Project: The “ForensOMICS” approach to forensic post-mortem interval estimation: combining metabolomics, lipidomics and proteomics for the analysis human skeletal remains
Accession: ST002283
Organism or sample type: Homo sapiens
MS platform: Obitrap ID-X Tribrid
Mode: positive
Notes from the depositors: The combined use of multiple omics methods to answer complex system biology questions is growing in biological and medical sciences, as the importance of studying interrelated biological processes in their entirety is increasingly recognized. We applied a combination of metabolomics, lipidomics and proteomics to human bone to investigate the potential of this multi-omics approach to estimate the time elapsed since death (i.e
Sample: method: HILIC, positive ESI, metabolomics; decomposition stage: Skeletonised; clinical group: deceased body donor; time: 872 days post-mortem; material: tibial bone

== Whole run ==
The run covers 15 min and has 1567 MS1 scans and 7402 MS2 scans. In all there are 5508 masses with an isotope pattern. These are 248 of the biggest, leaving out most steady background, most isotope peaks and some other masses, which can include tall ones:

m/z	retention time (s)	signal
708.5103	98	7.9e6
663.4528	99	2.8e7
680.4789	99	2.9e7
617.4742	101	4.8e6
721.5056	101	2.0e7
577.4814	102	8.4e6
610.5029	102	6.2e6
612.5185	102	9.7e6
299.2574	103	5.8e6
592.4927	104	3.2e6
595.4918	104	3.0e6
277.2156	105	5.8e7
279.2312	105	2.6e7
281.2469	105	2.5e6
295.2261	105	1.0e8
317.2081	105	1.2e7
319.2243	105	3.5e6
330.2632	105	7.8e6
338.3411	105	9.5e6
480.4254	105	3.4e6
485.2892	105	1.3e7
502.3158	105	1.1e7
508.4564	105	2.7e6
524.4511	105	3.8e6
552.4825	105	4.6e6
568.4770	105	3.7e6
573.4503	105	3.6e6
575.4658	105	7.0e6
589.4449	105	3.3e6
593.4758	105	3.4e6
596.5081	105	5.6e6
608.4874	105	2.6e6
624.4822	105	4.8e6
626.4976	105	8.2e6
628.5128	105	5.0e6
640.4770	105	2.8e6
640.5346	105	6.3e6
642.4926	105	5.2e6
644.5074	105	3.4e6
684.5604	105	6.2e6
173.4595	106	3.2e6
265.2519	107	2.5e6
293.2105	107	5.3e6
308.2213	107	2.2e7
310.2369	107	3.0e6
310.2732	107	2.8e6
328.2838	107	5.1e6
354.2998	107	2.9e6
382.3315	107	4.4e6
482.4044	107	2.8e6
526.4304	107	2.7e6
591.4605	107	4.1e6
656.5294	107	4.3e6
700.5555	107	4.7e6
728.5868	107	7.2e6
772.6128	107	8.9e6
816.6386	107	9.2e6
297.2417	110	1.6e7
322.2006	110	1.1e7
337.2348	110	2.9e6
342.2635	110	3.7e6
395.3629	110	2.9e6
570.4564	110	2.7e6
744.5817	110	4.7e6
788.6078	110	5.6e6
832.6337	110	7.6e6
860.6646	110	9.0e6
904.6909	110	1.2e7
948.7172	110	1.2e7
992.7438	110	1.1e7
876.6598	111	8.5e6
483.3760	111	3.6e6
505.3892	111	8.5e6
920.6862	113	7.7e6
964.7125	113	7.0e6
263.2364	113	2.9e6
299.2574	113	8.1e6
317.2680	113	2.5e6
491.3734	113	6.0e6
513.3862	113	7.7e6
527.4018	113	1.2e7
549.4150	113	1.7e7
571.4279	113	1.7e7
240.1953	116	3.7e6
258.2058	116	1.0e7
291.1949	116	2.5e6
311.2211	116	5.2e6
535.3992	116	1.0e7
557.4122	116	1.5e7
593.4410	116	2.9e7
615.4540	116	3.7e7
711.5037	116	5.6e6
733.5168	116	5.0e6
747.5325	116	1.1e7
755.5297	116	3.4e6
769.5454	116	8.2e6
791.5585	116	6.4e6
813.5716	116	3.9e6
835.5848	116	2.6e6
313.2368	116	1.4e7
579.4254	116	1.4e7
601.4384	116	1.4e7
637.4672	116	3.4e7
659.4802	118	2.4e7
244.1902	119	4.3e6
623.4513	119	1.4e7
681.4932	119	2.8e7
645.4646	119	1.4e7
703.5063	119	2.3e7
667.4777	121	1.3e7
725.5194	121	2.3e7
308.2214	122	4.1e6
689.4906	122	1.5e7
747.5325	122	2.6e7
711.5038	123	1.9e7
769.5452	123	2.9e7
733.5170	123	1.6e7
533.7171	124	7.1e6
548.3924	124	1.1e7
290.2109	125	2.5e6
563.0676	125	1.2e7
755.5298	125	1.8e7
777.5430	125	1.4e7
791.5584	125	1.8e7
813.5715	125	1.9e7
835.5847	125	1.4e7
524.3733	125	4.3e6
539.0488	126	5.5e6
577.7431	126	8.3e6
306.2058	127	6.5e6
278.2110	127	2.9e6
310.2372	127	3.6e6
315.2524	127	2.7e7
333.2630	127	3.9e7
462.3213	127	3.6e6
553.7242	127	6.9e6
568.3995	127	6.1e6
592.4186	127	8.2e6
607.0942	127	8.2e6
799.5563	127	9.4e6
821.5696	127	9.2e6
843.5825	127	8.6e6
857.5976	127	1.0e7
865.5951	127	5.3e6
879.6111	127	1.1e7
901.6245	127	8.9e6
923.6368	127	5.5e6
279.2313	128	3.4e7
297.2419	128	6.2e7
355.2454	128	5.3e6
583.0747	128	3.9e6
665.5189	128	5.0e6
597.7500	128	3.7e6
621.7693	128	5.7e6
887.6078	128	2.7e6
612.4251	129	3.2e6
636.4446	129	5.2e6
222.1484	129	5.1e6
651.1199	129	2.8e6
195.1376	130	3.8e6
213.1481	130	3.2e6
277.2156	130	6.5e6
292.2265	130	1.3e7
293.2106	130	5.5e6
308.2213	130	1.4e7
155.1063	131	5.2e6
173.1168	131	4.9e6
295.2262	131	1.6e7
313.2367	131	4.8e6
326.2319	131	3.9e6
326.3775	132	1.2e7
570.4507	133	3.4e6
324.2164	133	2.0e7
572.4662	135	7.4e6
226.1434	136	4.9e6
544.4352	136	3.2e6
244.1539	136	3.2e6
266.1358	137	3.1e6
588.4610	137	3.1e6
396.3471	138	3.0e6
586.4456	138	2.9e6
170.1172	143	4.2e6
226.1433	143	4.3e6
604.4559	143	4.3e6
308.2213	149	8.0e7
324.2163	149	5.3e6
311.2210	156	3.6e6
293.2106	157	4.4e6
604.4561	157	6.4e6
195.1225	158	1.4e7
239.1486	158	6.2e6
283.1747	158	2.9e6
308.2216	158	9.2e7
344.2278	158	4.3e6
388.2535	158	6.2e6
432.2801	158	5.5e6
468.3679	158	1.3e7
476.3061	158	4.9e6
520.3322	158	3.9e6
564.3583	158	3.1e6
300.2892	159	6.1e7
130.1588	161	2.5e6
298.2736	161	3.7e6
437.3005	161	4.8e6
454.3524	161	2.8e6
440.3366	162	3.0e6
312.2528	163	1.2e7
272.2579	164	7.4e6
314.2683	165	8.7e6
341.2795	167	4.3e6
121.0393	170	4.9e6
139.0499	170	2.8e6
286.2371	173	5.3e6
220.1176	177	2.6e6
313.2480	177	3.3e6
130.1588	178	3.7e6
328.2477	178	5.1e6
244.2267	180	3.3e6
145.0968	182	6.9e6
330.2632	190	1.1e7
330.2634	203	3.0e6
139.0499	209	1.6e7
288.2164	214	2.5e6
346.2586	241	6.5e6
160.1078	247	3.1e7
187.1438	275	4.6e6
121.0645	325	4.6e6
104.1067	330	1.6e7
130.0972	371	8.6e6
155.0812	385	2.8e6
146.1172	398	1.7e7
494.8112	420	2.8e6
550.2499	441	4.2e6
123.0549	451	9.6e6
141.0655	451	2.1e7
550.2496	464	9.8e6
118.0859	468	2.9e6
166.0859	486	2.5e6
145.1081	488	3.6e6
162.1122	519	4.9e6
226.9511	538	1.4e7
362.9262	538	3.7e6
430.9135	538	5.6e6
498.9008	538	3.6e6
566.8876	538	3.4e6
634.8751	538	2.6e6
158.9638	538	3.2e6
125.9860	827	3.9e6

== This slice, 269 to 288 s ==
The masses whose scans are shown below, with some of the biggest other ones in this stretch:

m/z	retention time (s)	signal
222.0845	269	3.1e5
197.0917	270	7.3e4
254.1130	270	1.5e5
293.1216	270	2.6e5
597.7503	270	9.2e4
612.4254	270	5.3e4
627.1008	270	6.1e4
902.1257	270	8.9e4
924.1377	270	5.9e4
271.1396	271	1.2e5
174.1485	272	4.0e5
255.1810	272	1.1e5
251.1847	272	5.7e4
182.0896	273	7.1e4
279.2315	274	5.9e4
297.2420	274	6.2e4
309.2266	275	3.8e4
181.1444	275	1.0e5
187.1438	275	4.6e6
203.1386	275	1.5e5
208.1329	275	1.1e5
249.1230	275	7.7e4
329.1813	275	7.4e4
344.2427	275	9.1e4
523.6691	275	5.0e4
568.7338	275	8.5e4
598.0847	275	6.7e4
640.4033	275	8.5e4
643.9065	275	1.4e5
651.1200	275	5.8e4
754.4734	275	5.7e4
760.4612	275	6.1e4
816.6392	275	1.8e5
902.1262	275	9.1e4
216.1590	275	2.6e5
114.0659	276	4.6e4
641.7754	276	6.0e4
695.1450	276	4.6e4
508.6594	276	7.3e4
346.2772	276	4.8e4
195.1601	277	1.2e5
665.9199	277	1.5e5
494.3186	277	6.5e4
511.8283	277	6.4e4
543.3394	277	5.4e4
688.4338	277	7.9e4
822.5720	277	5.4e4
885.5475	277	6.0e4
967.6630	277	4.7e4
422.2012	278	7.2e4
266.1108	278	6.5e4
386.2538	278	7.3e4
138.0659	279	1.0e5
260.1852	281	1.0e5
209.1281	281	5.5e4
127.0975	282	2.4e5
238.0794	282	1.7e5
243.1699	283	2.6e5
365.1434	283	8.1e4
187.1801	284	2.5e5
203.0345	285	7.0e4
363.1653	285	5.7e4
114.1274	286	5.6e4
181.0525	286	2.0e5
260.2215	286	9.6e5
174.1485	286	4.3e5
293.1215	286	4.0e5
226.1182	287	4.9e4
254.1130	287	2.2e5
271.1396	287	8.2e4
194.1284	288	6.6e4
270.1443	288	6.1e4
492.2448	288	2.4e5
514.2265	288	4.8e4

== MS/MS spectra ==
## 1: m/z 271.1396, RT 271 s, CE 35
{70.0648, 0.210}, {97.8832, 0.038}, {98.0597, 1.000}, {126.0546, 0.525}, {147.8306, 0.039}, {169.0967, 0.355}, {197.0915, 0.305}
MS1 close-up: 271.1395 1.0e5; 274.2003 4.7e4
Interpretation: Ion C11H19N4O4+, likely [M+H]+ of C11H18N4O4; structure open. (p = 0.99). Class: Carboxylic acids and derivatives.
Fragment ions: 197.0915: C9H13N2O3+ loss of C2H6N2O | 169.0967: C8H13N2O2+ | 126.0546: C6H8NO2+ | 98.0597: C5H8NO+ | 70.0648: C4H8N+
Candidates for C11H18N4O4 [M+H]+, with the chance of each: 15% CC(NC(=O)C1CCCN1C=O)C(=O)NCC(N)=O (in silico) | 85% not listed

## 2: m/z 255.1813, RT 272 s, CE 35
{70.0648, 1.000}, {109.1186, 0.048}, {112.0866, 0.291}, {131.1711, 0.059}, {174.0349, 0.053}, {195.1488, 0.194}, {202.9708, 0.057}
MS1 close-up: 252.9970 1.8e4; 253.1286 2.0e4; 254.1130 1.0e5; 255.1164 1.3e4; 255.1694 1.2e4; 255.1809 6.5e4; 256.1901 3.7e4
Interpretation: Ion formula C12H23N4O2+; adduct and structure open. (p = 0.96).
Fragment ions: 195.1488: C11H19N2O+ loss of CH4N2O | 112.0866: C5H10N3+ | 70.0648: C4H8N+

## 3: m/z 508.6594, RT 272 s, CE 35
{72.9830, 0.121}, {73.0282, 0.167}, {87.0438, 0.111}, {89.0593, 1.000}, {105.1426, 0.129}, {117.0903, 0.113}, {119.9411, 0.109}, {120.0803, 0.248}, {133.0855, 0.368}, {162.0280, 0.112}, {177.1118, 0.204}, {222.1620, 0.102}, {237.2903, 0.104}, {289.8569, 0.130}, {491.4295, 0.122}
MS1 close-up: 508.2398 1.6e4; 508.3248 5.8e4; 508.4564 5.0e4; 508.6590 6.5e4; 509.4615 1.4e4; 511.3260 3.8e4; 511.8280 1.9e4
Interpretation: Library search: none. Formula: undetermined. The spectrum may be mixed.

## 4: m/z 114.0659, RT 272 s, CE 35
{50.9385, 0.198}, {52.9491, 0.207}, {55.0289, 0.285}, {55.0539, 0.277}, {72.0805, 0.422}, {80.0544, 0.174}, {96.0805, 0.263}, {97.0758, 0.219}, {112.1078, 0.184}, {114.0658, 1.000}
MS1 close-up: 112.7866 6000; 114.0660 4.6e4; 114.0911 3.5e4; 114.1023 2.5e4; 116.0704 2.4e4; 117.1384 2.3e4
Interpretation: Tentative composition C4H8N3O+. A better scan would help confirm this. The spectrum may be mixed.

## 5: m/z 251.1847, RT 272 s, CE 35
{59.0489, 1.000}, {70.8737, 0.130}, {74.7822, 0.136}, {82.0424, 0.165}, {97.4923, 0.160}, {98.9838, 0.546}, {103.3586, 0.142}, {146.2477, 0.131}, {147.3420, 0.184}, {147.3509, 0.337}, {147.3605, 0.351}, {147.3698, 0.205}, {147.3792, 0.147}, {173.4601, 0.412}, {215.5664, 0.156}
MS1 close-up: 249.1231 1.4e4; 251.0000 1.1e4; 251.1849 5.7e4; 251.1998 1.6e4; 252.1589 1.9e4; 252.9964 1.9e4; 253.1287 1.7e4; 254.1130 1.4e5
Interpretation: Tentative composition C12H27O5+. Some main peaks are unassigned, so the spectrum may be mixed.

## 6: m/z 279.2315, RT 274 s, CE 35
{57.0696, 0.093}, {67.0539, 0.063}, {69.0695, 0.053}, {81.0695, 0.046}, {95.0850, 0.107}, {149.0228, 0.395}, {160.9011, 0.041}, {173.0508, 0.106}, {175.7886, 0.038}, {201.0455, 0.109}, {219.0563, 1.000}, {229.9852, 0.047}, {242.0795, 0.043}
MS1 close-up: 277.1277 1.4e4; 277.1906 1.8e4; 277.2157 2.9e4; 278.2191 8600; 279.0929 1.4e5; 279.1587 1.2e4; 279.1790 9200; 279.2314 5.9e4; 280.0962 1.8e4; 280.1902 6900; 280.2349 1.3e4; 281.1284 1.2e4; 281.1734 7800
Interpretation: Ion formula C18H31O2+; adduct and structure open. This ion alone may not settle the call. The spectrum may be mixed.

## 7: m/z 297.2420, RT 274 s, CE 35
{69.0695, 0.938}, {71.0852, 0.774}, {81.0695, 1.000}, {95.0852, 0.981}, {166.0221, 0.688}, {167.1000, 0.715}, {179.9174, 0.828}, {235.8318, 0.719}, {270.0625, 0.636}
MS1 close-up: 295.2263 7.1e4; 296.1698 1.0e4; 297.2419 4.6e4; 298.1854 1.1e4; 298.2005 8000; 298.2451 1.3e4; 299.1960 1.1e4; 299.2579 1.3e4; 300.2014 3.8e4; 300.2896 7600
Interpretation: A weak lead: FA 18:2;O, C18H32O3, [M+H]+. (p = 0.52).
Fragment ions: 95.0852: C7H11+ | 81.0695: C6H9+ | 71.0852: C5H11+ | 69.0695: C5H9+

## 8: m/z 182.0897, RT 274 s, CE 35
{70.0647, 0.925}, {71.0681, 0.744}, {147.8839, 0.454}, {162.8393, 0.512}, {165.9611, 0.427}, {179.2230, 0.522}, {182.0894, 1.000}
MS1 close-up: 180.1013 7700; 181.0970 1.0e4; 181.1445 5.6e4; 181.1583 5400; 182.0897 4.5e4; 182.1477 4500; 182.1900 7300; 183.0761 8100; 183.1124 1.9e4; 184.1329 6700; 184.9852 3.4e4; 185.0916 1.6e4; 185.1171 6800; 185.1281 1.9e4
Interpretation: Tentative composition C6H13N3NaO2+. This ion alone may not settle the call. Some main peaks are unassigned, so the spectrum may be mixed.

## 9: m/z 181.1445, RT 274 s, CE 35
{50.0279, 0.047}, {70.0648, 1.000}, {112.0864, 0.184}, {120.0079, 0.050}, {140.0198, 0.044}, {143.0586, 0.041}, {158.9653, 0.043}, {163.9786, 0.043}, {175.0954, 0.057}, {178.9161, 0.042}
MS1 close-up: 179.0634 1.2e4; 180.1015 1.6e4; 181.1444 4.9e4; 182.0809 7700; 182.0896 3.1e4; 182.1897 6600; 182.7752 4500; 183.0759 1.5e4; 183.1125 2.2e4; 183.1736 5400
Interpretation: Ion C9H17N4+, likely [M+H]+ of C9H16N4; structure open. (p = 0.90).
Fragment ions: 112.0864: C5H10N3+ loss of C4H7N | 70.0648: C4H8N+

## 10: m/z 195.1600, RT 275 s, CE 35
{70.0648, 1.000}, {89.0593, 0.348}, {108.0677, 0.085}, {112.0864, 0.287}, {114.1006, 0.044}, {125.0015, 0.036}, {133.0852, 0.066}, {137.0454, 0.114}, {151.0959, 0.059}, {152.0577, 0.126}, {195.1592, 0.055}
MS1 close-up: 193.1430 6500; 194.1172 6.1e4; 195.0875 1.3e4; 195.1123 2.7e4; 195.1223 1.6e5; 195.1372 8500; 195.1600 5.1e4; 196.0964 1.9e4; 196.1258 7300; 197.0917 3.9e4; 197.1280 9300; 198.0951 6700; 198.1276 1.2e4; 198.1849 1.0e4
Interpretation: Tentative composition C10H19N4+. (p = 0.78) The spectrum may be mixed.
Fragment ions: 195.1592: C10H19N4+ precursor | 112.0864: C5H10N3+ loss of C5H9N | 70.0648: C4H8N+

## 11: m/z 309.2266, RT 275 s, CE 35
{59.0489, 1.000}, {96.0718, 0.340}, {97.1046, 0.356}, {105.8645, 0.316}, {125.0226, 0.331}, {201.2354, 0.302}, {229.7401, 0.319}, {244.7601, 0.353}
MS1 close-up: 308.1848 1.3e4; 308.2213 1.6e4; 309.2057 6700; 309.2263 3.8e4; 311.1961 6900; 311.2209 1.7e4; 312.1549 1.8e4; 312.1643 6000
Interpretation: Tentative composition C15H33O6+. A better scan would help confirm this. Some main peaks are unassigned, so the spectrum may be mixed.

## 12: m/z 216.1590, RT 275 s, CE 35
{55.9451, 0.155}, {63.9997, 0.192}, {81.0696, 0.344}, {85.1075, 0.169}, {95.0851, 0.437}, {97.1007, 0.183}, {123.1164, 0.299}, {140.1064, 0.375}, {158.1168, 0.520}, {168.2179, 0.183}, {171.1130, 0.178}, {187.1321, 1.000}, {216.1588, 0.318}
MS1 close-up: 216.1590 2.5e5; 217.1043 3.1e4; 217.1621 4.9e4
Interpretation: Tentative composition C11H22NO3+. (p = 0.89).
Fragment ions: 216.1588: C11H22NO3+ precursor | 187.1321: C10H19O3+ loss of CH3N | 158.1168: C8H16NO2+ loss of C3H6O | 140.1064: C8H14NO+ loss of C3H8O2 | 123.1164: C9H15+ loss of C2H7NO3 | 97.1007: C7H13+ | 95.0851: C7H11+ | 81.0696: C6H9+

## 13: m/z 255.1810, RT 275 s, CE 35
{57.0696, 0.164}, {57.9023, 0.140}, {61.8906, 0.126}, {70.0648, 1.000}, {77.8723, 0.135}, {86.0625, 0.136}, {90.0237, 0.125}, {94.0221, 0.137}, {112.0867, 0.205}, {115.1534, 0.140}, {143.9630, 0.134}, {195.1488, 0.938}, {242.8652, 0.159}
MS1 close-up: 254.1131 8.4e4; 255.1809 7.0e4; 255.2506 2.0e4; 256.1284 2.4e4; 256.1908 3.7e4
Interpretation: Ion formula C12H23N4O2+; adduct and structure open. A better scan would help confirm this. (p = 0.94).
Fragment ions: 195.1488: C11H19N2O+ loss of CH4N2O | 112.0867: C5H10N3+ | 70.0648: C4H8N+ | 57.0696: C4H9+

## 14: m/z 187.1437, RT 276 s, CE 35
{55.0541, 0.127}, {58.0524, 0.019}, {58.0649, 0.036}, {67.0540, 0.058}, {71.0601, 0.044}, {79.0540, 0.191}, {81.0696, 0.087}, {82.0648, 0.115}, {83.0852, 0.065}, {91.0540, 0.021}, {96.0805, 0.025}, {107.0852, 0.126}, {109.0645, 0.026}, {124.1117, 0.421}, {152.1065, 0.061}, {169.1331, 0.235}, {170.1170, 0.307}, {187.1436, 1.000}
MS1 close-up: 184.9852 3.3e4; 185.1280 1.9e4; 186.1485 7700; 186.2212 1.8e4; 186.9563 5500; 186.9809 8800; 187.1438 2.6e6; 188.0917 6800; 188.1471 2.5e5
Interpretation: Ion C9H19N2O2+, likely [M+H]+ of C9H18N2O2; structure open. (p = 0.94).
Fragment ions: 187.1436: C9H19N2O2+ precursor | 170.1170: C9H16NO2+ loss of NH3 | 169.1331: C9H17N2O+ loss of H2O | 152.1065: C9H14NO+ loss of H2O + NH3 | 124.1117: C8H14N+ loss of CH5NO2 | 109.0645: C7H9O+ | 107.0852: C8H11+ | 96.0805: C6H10N+ loss of C3H9NO2 | 91.0540: C7H7+ | 83.0852: C6H11+ | 82.0648: C5H8N+ | 81.0696: C6H9+ | 79.0540: C6H7+ | 71.0601: C3H7N2+ | 67.0540: C5H7+ | 58.0649: C3H8N+ | 55.0541: C4H7+
Candidates for C9H18N2O2 [M+H]+, with the chance of each: 12% N=C(N)CCCCCCCC(=O)O (in silico) | 8% 8-amino-8-imino-2-methyloctanoic acid, CC(CCCCCC(=N)N)C(=O)O | 6% 2-amino-8-iminononanoic acid, CC(=N)CCCCCC(N)C(=O)O | 4% 7-amino-2-ethyl-7-iminoheptanoic acid, CCC(CCCCC(=N)N)C(=O)O | 3% 6-amino-6-imino-2-propylhexanoic acid, CCCC(CCCC(=N)N)C(=O)O | 67% not listed

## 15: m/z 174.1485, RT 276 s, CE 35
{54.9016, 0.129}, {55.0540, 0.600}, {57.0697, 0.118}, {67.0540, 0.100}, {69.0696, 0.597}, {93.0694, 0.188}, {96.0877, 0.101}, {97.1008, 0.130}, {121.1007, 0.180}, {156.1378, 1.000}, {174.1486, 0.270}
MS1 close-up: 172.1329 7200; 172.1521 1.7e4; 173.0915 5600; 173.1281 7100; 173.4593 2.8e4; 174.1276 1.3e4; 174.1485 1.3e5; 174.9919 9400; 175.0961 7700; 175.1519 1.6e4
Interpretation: Tentatively 9-aminononanoic acid, NCCCCCCCCC(=O)O (C9H19NO2, [M+H]+). (p = 0.62).
Fragment ions: 174.1486: C9H20NO2+ precursor | 156.1378: C9H18NO+ loss of H2O | 121.1007: C9H13+ loss of 2 H2O + NH3 | 97.1008: C7H13+ loss of C2H7NO2 | 93.0694: C7H9+ | 69.0696: C5H9+ | 67.0540: C5H7+ | 57.0697: C4H9+ | 55.0540: C4H7+
Candidates for C9H19NO2 [M+H]+, with the chance of each: 62% 9-aminononanoic acid, NCCCCCCCCC(=O)O | 38% not listed

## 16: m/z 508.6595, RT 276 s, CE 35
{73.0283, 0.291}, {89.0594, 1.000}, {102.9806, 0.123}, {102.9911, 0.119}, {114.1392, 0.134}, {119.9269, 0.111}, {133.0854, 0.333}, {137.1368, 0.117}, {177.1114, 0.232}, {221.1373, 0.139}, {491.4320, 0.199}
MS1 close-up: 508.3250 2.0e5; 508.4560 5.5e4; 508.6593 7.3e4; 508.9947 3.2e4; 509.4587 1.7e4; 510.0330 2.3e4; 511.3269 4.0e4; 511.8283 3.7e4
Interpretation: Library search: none. Formula: undetermined. The spectrum may be mixed.

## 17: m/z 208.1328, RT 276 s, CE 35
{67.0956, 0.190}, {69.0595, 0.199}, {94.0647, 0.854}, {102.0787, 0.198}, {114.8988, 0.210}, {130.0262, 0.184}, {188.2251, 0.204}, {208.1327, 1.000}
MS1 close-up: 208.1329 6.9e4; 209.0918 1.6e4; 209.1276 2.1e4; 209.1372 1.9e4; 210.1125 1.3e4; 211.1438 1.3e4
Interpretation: Tentative composition C12H18NO2+.

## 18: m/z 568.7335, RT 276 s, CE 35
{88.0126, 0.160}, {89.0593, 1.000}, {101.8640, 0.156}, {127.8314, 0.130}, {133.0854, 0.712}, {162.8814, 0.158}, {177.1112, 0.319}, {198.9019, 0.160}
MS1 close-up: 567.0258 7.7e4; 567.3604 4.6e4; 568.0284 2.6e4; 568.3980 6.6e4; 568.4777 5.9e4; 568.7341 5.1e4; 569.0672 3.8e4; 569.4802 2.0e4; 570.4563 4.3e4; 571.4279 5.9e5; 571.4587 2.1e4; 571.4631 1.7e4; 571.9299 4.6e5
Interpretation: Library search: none. Formula: undetermined. The spectrum may be mixed.

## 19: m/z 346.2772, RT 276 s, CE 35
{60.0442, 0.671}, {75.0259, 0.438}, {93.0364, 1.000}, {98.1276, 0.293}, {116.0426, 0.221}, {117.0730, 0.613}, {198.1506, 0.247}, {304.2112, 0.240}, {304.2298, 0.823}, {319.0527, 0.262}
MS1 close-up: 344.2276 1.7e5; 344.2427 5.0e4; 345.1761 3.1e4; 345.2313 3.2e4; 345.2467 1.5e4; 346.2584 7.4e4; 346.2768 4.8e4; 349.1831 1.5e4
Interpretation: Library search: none. Formula candidates: C19H40NO2S+, score 0.13. Mass differences fit C3H6 to 304.2298. The spectrum may be mixed.

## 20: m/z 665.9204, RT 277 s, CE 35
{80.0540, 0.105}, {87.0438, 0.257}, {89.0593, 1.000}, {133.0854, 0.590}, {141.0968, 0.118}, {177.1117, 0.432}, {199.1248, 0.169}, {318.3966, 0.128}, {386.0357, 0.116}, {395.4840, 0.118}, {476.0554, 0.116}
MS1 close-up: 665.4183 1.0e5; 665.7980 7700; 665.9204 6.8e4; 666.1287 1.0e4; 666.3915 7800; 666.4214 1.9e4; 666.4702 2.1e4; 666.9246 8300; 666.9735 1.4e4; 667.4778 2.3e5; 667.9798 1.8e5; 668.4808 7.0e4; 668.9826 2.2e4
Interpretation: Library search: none. Formula: undetermined. The spectrum may be mixed.

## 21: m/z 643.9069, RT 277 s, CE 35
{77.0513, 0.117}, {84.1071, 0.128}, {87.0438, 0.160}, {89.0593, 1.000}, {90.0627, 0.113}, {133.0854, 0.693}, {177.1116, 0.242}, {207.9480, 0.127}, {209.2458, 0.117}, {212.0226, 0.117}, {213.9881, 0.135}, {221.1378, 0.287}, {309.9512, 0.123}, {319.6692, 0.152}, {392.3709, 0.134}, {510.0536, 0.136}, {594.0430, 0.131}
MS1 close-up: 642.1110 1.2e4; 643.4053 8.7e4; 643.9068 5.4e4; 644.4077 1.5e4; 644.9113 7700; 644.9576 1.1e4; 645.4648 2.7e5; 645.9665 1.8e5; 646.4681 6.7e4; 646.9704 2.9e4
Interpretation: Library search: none. Formula: undetermined. The spectrum may be mixed.

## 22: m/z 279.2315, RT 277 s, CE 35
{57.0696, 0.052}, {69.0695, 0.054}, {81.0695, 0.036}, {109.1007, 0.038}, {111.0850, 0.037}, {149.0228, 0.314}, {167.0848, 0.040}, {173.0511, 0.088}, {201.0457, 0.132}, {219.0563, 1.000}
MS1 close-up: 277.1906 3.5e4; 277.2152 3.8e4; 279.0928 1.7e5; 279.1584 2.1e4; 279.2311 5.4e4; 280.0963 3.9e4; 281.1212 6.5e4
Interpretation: Tentative composition C18H31O2+. This ion alone may not settle the call. The spectrum may be mixed.

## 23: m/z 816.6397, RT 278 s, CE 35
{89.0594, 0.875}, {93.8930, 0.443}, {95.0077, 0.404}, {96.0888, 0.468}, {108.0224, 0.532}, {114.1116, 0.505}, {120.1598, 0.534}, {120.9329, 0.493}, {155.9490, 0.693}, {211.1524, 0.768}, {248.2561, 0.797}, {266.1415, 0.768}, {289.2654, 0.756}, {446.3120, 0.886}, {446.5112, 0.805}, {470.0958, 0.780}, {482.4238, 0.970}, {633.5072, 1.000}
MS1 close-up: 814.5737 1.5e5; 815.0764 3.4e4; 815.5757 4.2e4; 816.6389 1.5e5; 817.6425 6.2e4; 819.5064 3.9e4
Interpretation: Tentative composition C42H90NO13+. A better scan would help confirm this. Some main peaks are unassigned, so the spectrum may be mixed.

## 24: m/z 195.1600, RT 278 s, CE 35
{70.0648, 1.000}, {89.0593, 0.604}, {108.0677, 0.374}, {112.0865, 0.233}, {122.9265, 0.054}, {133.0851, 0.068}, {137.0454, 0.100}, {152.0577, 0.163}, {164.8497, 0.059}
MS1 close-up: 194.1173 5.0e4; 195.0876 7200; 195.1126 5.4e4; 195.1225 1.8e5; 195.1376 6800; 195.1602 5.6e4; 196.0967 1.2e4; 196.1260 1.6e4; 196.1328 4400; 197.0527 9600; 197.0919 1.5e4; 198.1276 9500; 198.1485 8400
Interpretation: Tentative composition C10H19N4+. (p = 0.78) The spectrum may be mixed.
Fragment ions: 112.0865: C5H10N3+ loss of C5H9N | 108.0677: C6H8N2+• | 70.0648: C4H8N+

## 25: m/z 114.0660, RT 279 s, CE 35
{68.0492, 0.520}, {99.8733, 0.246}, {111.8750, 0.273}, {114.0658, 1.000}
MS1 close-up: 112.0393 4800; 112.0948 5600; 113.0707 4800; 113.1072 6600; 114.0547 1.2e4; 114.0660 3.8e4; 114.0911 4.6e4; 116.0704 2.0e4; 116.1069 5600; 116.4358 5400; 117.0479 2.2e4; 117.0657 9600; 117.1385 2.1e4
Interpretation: Ion C4H8N3O+, likely [M+H]+ of C4H7N3O; structure open. The spectrum may be mixed.

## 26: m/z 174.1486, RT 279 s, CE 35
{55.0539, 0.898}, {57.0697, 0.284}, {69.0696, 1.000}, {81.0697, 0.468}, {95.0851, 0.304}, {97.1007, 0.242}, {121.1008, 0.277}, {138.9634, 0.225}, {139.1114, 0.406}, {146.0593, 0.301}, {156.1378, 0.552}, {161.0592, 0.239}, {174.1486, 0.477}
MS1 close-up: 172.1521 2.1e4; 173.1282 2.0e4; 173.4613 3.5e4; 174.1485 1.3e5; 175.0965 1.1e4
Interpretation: Tentatively 9-aminononanoic acid, NCCCCCCCCC(=O)O (C9H19NO2, [M+H]+). (p = 0.59).
Fragment ions: 174.1486: C9H20NO2+ precursor | 156.1378: C9H18NO+ loss of H2O | 139.1114: C9H15O+ loss of H2O + NH3 | 121.1008: C9H13+ loss of 2 H2O + NH3 | 97.1007: C7H13+ loss of C2H7NO2 | 95.0851: C7H11+ | 81.0697: C6H9+ | 69.0696: C5H9+ | 57.0697: C4H9+ | 55.0539: C4H7+
Candidates for C9H19NO2 [M+H]+, with the chance of each: 59% 9-aminononanoic acid, NCCCCCCCCC(=O)O | 41% not listed

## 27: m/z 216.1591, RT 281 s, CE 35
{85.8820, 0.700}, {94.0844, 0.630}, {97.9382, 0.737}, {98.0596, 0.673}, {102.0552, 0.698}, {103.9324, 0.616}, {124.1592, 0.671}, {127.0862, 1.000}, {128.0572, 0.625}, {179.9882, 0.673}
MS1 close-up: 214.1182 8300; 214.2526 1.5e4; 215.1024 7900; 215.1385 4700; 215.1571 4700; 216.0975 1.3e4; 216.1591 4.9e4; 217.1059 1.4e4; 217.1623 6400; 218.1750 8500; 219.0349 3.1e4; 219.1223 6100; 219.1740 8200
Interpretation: Tentative composition C11H22NO3+. Some main peaks are unassigned, so the spectrum may be mixed.

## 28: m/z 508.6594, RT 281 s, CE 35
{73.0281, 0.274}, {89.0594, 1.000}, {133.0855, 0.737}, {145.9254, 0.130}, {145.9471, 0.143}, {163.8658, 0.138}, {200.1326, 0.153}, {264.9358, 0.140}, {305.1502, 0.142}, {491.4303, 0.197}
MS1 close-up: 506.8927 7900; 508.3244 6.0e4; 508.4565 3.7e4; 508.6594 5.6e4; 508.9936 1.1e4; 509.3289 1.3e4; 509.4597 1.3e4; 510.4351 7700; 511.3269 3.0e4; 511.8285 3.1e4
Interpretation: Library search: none. Formula: undetermined. The spectrum may be mixed.

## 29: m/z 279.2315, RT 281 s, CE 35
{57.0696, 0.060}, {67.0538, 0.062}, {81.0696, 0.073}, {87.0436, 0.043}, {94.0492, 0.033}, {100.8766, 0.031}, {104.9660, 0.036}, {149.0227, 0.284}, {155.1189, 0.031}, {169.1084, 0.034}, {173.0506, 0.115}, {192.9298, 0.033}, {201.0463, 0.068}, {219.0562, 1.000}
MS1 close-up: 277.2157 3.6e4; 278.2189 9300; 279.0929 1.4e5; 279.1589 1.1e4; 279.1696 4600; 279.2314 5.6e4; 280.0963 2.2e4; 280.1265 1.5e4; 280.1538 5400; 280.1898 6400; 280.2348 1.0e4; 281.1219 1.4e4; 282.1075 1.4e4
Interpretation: Tentative composition C18H31O2+. This ion alone may not settle the call. The spectrum may be mixed.

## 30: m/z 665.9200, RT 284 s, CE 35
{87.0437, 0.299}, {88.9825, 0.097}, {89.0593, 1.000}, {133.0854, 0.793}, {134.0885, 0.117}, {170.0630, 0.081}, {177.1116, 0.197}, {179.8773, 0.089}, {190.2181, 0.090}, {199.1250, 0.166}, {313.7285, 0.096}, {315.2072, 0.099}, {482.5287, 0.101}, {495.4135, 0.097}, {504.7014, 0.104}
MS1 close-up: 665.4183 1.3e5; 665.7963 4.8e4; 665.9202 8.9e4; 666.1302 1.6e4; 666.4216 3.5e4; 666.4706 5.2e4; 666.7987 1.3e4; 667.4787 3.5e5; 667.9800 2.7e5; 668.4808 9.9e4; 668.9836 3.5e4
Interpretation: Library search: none. Formula: undetermined. The spectrum may be mixed.

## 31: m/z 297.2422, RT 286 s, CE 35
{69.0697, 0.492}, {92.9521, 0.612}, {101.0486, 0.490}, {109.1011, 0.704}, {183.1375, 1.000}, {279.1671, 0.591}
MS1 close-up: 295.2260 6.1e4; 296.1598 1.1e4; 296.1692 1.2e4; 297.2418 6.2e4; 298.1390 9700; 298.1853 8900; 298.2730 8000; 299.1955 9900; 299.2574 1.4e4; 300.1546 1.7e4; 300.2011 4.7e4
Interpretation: Tentative composition C18H33O3+. (p = 0.74).
Fragment ions: 183.1375: C11H19O2+ | 109.1011: C8H13+ | 69.0697: C5H9+
Candidates for C18H32O3 [M+H]+, with the chance of each: 20% 2,5-bis[2-(oxolan-2-yl)propan-2-yl]oxolane, CC(C)(C1CCCO1)C1CCC(C(C)(C)C2CCCO2)O1 | 80% not listed

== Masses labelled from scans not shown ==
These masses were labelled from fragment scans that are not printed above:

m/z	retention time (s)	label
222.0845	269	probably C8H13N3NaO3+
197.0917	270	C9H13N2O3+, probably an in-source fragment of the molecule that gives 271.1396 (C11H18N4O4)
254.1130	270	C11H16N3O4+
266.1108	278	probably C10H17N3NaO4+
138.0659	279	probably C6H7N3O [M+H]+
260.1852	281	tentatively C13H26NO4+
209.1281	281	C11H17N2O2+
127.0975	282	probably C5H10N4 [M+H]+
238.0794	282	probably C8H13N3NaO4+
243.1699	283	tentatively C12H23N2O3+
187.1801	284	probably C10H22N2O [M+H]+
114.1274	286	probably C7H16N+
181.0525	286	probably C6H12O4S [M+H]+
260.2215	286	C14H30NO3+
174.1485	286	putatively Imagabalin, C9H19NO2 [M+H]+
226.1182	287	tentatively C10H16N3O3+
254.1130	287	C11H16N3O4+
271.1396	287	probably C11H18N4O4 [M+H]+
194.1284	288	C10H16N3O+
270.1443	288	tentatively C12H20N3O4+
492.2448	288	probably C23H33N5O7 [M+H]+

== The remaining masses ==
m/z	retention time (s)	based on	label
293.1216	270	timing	probably [M+Na]+ of the molecule that gives 271.1396 (C11H18N4O4)
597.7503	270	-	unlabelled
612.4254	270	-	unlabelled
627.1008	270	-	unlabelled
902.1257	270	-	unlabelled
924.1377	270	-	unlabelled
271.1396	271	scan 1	probably C11H18N4O4 [M+H]+
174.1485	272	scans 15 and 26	tentatively 9-aminononanoic acid, C9H19NO2 [M+H]+
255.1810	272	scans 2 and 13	C12H23N4O2+
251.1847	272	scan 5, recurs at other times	tentatively C12H27O5+ (the spectrum may be mixed) (perhaps background, or a peak's tail)
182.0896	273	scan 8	tentatively C6H13N3NaO2+ (the spectrum may be mixed)
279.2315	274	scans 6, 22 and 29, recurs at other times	probably C18H31O2+ (the spectrum may be mixed) (perhaps background, or a peak's tail)
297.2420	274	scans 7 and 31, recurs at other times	tentatively FA 18:2;O, C18H32O3 [M+H]+ (perhaps background, or a peak's tail)
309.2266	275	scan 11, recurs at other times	tentatively C15H33O6+ (the spectrum may be mixed) (perhaps background, or a peak's tail)
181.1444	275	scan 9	probably C9H16N4 [M+H]+
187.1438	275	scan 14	probably C9H18N2O2 [M+H]+
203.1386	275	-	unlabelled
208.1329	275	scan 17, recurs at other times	tentatively C12H18NO2+ (perhaps background, or a peak's tail)
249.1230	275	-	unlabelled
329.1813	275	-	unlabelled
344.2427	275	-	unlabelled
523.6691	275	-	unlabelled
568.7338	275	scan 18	unlabelled
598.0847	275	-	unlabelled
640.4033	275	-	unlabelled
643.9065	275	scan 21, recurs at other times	unlabelled (perhaps background, or a peak's tail)
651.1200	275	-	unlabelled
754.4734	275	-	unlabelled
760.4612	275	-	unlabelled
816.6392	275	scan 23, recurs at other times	tentatively C42H90NO13+ (the spectrum may be mixed) (perhaps background, or a peak's tail)
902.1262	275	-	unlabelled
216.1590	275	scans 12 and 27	tentatively C11H22NO3+
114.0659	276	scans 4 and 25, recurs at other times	probably C4H7N3O [M+H]+ (the spectrum may be mixed) (perhaps background, or a peak's tail)
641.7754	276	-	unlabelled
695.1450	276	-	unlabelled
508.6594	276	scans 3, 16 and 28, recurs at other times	unlabelled (perhaps background, or a peak's tail)
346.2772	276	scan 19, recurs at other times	unlabelled (perhaps background, or a peak's tail)
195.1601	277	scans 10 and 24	tentatively C10H19N4+ (the spectrum may be mixed)
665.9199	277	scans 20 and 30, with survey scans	probably an isotope peak of 665.4183
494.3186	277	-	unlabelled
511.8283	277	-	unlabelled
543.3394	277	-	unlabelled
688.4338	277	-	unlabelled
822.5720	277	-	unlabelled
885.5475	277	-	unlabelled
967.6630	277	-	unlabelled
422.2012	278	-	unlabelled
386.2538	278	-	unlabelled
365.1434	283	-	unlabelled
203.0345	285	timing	probably [M+Na]+ of the molecule that gives 181.0525 (C6H12O4S)
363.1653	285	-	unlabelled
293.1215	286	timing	probably [M+Na]+ of the molecule that gives 271.1396 (C11H18N4O4)
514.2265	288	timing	probably [M+Na]+ of the molecule that gives 492.2448 (C23H33N5O7)

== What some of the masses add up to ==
- At 271 s, 3 masses probably come from one molecule, C11H18N4O4: 271.1396 [M+H]+, 293.1216 [M+Na]+ and 197.0917 fragment.
- At 286 s, 2 masses probably come from one molecule, C6H12O4S: 181.0525 [M+H]+ and 203.0345 [M+Na]+.
- At 287 s, 2 masses probably come from one molecule, C11H18N4O4: 271.1396 [M+H]+ and 293.1215 [M+Na]+.
- At 288 s, 2 masses probably come from one molecule, C23H33N5O7: 492.2448 [M+H]+ and 514.2265 [M+Na]+.